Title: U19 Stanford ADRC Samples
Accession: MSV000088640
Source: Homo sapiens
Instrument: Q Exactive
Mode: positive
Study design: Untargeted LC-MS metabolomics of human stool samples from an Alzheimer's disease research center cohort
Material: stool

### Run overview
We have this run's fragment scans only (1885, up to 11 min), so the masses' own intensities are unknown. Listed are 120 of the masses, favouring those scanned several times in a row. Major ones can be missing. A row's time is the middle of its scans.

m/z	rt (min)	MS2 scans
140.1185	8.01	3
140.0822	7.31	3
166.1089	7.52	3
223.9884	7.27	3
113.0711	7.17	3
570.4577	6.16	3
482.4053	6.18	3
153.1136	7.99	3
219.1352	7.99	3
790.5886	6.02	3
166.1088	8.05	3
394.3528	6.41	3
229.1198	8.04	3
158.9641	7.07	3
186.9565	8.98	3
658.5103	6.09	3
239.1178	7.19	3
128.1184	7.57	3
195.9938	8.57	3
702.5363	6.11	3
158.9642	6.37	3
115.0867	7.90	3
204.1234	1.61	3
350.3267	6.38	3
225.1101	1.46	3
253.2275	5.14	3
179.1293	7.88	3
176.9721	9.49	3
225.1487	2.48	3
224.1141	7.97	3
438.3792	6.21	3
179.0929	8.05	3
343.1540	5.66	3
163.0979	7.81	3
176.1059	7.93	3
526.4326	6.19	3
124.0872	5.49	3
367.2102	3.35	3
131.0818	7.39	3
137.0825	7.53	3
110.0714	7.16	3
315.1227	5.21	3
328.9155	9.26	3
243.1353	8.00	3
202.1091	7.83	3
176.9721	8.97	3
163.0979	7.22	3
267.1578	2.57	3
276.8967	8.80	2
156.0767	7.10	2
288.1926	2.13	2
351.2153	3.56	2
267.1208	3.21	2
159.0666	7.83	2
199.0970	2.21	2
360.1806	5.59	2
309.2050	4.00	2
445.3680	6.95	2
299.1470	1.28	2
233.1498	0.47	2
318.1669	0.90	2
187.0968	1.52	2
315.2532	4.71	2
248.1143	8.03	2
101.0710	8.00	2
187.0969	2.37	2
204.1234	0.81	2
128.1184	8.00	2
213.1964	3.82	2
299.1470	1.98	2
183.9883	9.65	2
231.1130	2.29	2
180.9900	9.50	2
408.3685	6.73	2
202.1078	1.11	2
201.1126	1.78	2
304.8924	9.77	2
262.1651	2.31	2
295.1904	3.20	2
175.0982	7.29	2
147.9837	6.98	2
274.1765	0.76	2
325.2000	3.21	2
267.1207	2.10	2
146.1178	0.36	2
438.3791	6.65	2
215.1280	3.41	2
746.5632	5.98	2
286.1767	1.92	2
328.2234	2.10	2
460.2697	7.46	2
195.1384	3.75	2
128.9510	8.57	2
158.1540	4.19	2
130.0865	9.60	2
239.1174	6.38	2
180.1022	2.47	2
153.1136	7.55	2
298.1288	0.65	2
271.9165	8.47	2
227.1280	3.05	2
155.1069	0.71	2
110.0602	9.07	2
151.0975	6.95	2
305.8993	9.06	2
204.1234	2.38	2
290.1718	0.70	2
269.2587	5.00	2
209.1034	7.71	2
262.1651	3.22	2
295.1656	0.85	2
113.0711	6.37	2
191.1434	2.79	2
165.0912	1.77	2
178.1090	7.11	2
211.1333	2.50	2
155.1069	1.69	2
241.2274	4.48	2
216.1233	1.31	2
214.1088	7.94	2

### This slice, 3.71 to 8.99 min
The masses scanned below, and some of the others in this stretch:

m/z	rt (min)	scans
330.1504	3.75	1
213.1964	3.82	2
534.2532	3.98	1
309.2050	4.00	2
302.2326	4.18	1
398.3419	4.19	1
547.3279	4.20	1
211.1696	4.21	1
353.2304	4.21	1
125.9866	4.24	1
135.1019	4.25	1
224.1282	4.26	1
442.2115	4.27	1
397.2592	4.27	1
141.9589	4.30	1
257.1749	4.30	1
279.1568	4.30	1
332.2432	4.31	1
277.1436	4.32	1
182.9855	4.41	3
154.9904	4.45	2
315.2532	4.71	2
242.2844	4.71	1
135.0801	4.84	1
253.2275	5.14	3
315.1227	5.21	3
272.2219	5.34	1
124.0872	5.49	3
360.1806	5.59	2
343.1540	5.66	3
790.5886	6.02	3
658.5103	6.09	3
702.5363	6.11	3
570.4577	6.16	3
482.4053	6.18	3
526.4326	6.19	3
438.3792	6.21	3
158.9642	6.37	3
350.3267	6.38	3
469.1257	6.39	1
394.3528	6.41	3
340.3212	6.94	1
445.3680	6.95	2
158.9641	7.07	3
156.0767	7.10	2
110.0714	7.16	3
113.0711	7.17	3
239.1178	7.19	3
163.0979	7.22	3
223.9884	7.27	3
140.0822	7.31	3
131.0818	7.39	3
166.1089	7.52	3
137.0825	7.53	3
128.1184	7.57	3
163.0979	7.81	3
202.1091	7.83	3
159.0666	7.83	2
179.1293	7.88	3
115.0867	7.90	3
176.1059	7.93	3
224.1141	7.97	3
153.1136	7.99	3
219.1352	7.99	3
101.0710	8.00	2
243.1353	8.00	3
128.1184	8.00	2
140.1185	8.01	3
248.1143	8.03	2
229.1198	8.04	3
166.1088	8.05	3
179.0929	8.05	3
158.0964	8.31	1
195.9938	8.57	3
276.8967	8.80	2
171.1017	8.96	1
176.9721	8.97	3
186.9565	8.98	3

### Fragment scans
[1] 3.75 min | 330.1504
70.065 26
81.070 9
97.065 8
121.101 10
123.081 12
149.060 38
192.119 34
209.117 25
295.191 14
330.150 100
Tentatively Paroxetine, Fc1ccc(C2CCNCC2COc2ccc3c(c2)OCO3)cc1 (C19H20FNO3, [M+H]+). Class: Piperidines.
Structure candidates for C19H20FNO3 [M+H]+, most likely first:
- Paroxetine, Fc1ccc(C2CCNCC2COc2ccc3c(c2)OCO3)cc1 (0.61)
- something else (0.39)

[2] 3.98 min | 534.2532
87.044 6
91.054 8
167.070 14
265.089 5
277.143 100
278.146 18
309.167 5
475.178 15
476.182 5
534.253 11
By mass alone: 91.054 C7H7+, 87.044 C4H7O2+.

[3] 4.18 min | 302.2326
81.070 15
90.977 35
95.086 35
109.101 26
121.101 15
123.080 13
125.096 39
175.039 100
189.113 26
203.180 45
Ion C16H32NO4+, likely [M+NH4]+ of C16H28O4; structure open.

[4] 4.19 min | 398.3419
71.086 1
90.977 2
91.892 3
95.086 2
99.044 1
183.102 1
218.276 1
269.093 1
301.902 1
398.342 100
Composition C27H44NO+; not identified further. This scan alone may not settle the call.

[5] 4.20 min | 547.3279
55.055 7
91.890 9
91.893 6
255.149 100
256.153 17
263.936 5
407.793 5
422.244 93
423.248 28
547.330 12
Ion C32H43N4O4+, likely [M+H]+ of C32H42N4O4; structure open. Class: Tetrapyrroles and derivatives.

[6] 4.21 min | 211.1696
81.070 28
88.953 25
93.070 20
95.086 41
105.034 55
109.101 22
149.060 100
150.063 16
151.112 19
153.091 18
Ion C13H23O2+, likely [M+H]+ of C13H22O2; structure open.

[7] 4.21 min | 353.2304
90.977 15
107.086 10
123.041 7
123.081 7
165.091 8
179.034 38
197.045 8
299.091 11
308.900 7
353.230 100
Ion formula probably C18H34NaO5+. This scan alone may not settle the call.

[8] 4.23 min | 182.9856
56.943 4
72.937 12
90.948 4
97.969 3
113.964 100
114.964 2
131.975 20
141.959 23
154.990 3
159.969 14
Reads as inorganic or metal-containing ion.

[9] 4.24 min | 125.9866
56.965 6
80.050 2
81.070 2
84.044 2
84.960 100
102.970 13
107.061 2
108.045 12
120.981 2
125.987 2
Reads as calcium adduct ion (CaC3H4NO2+).

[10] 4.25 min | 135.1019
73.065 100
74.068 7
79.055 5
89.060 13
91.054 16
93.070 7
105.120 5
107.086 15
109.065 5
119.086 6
Losses from the precursor: C2H6O to 89.060. Likely 2-(2-Ethoxyethoxy)ethanol, CCOCCOCCO (C6H14O3, [M+H]+). Class: Organooxygen compounds. This scan alone may not settle the call.
Structure candidates for C6H14O3 [M+H]+, most likely first:
- 2-(2-Ethoxyethoxy)ethanol, CCOCCOCCO (0.78)
- something else (0.22)

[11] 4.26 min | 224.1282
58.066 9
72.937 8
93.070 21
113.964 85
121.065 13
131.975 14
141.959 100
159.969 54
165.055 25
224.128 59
Losses from the precursor: C3H9N to 165.055. Composition C12H18NO3+; not identified further. This scan alone may not settle the call. Some main peaks are unassigned, so the spectrum may be mixed.

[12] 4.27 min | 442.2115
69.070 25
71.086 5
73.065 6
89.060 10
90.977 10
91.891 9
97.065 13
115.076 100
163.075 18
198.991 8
Ion C18H36NO9S+, likely [M+NH4]+ of C18H32O9S; structure open.

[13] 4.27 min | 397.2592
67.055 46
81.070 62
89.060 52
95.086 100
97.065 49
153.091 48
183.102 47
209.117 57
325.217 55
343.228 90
Losses from the precursor: 3 H2O to 343.228. Ion formula probably C22H37O6+.
Structure candidates for C22H36O6 [M+H]+, most likely first:
- Rollicosin, CC1C=C(CC(O)CCCCCCCCCCC(O)C2CCC(=O)O2)C(=O)O1 (0.12)
- something else (0.88)

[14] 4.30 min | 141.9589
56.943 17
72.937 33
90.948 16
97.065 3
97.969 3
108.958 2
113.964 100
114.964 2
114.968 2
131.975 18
Reads as inorganic or metal-containing ion.

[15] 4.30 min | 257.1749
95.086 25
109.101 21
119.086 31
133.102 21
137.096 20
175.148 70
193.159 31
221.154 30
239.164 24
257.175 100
Losses from the precursor: H2O to 239.164, 2 H2O to 221.154, CH2O2 + H2O to 193.159. Tentatively the lipid FA 14:2;O2 (C14H24O4, [M+H]+).

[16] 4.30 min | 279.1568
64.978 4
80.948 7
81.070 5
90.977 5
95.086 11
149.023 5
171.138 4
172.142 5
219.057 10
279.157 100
Elutes with scan 15, and together they fit one molecule, C14H24O4, as [M+H]+ there and [M+Na]+ here. That would make the ion C14H24NaO4+.

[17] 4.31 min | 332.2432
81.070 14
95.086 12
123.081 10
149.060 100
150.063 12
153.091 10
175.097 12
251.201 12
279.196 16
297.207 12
Losses from the precursor: H2O + NH3 to 297.207. [M+NH4]+ of C17H30O5; a weak lead is 5-oxoheptadecanedioic acid, O=C(O)CCCCCCCCCCCC(=O)CCCC(=O)O or something close to it.

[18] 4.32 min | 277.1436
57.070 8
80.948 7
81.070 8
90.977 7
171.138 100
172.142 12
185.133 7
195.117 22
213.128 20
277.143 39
Losses from the precursor: CH2O2 + H2O to 213.128. Composition C16H21O4+; not identified further.

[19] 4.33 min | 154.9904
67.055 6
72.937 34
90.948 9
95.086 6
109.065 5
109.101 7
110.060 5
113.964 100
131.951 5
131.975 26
Reads as iron adduct ion (FeC4H7N2O+).

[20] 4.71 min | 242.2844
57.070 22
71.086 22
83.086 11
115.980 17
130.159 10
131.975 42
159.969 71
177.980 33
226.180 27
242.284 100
Ion formula probably C16H36N+.

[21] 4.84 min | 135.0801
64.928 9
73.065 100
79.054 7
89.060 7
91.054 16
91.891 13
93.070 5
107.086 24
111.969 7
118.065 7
Losses from the precursor: CO to 107.086. Composition C9H11O+; not identified further.

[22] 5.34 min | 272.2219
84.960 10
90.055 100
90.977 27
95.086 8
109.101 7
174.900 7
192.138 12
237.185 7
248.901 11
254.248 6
Ion C15H30NO3+, likely [M+H]+ of C15H29NO3; structure open.
Structure candidates for C15H29NO3 [M+H]+, most likely first:
- 2-(dodecanoylamino)propanoic acid, CCCCCCCCCCCC(=O)NC(C)C(=O)O (0.09)
- N-Dodecanoyl-N-methylglycine, CCCCCCCCCCCC(=O)N(C)CC(=O)O (0.05)
- something else (0.86)

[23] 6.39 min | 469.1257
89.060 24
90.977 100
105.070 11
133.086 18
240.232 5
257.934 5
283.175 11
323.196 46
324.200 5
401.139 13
By mass alone: 133.086 C6H13O3+, 105.070 C8H9+, 89.060 C4H9O2+.

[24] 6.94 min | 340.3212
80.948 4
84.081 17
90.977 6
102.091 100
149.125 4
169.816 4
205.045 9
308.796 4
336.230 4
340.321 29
By mass alone: 102.091 C5H12NO+, 84.081 C5H10N+. Tentative formulas, best first: C21H42NO2+ 0.45.

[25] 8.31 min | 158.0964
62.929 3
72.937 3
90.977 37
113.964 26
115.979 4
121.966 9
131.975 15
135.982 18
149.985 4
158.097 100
Ion formula probably C11H12N+. Another ion of the same compound would help confirm this.

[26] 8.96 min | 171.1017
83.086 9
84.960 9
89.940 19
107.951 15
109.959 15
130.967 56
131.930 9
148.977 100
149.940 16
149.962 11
Composition C9H15O3+; not identified further. This scan alone may not settle the call. Some main peaks are unassigned, so the spectrum may be mixed.

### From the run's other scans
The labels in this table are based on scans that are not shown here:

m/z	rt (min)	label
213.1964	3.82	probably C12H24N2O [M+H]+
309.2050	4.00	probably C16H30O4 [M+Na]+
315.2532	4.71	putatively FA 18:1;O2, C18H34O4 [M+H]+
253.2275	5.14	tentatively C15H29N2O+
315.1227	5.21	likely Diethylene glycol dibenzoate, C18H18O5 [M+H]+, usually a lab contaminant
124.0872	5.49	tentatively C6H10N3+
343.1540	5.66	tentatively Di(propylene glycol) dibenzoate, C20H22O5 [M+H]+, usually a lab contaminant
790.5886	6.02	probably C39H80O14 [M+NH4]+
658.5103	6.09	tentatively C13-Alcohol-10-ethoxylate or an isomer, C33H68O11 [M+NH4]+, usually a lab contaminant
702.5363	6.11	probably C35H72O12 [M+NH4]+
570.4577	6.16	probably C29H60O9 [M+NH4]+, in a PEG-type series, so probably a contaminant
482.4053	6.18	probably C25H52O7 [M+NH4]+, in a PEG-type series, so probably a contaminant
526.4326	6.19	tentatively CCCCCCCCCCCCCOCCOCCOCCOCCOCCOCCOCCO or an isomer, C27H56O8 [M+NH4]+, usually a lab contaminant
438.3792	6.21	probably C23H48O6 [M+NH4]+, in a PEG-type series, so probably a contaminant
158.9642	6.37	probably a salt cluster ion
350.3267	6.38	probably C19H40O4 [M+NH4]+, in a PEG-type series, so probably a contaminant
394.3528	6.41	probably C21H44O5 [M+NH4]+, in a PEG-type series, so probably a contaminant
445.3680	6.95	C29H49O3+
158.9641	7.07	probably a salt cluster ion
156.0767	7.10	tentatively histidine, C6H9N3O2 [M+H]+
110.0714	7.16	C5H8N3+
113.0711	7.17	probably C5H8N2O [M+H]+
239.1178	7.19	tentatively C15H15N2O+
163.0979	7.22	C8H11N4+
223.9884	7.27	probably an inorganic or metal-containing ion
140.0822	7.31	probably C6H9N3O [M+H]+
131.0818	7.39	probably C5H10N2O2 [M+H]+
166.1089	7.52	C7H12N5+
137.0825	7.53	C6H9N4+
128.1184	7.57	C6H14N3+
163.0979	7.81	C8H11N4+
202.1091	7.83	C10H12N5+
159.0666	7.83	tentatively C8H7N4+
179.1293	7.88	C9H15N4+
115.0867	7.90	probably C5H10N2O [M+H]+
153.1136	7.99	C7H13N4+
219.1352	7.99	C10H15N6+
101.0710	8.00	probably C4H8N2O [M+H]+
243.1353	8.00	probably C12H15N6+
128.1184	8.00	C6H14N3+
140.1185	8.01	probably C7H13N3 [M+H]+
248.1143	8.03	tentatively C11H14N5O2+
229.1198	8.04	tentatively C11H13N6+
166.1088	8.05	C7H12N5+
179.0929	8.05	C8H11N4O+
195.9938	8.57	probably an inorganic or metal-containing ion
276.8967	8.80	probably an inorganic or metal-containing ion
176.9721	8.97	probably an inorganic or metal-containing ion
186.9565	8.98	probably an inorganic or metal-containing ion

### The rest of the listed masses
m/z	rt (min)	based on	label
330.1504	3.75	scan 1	tentatively Paroxetine, C19H20FNO3 [M+H]+
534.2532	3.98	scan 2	no label
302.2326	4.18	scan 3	probably C16H28O4 [M+NH4]+
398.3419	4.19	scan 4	probably C27H44NO+
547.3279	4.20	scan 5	probably C32H42N4O4 [M+H]+
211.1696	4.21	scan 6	probably C13H22O2 [M+H]+
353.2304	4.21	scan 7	tentatively C18H34NaO5+
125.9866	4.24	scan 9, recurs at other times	probably a calcium adduct ion (perhaps background, or a peak's tail)
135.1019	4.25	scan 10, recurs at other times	likely 2-(2-Ethoxyethoxy)ethanol, C6H14O3 [M+H]+, usually a lab contaminant (perhaps background, or a peak's tail)
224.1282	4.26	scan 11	probably C12H18NO3+ (the spectrum may be mixed)
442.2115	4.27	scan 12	probably C18H32O9S [M+NH4]+
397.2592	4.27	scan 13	tentatively C22H37O6+
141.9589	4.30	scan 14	probably an inorganic or metal-containing ion
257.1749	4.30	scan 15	tentatively FA 14:2;O2, C14H24O4 [M+H]+
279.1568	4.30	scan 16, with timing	probably [M+Na]+ of the molecule that gives 257.1749 (tentatively FA 14:2;O2)
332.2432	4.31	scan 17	tentatively 5-oxoheptadecanedioic acid or an isomer, C17H30O5 [M+NH4]+
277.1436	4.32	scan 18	probably C16H21O4+
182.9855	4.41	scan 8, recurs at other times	probably an inorganic or metal-containing ion (perhaps background, or a peak's tail)
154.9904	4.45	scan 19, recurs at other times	probably an iron adduct ion (perhaps background, or a peak's tail)
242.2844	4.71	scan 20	tentatively C16H36N+
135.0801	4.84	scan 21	probably C9H11O+
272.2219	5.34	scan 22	probably C15H29NO3 [M+H]+
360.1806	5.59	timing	probably [M+NH4]+ of the molecule that gives 343.1540 (tentatively Di(propylene glycol) dibenzoate), usually a lab contaminant
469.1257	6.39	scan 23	no label
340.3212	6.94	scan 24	no label
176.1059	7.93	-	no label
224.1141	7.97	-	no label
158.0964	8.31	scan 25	tentatively C11H12N+
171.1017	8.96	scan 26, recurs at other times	probably C9H15O3+ (the spectrum may be mixed) (perhaps background, or a peak's tail)

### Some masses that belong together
- At 4.30 min, 2 masses probably come from one molecule, tentatively FA 14:2;O2 (C14H24O4): 257.1749 [M+H]+ and 279.1568 [M+Na]+.
- At 5.66 min, 2 masses probably come from one molecule, tentatively Di(propylene glycol) dibenzoate (C20H22O5), usually a lab contaminant: 343.1540 [M+H]+ and 360.1806 [M+NH4]+.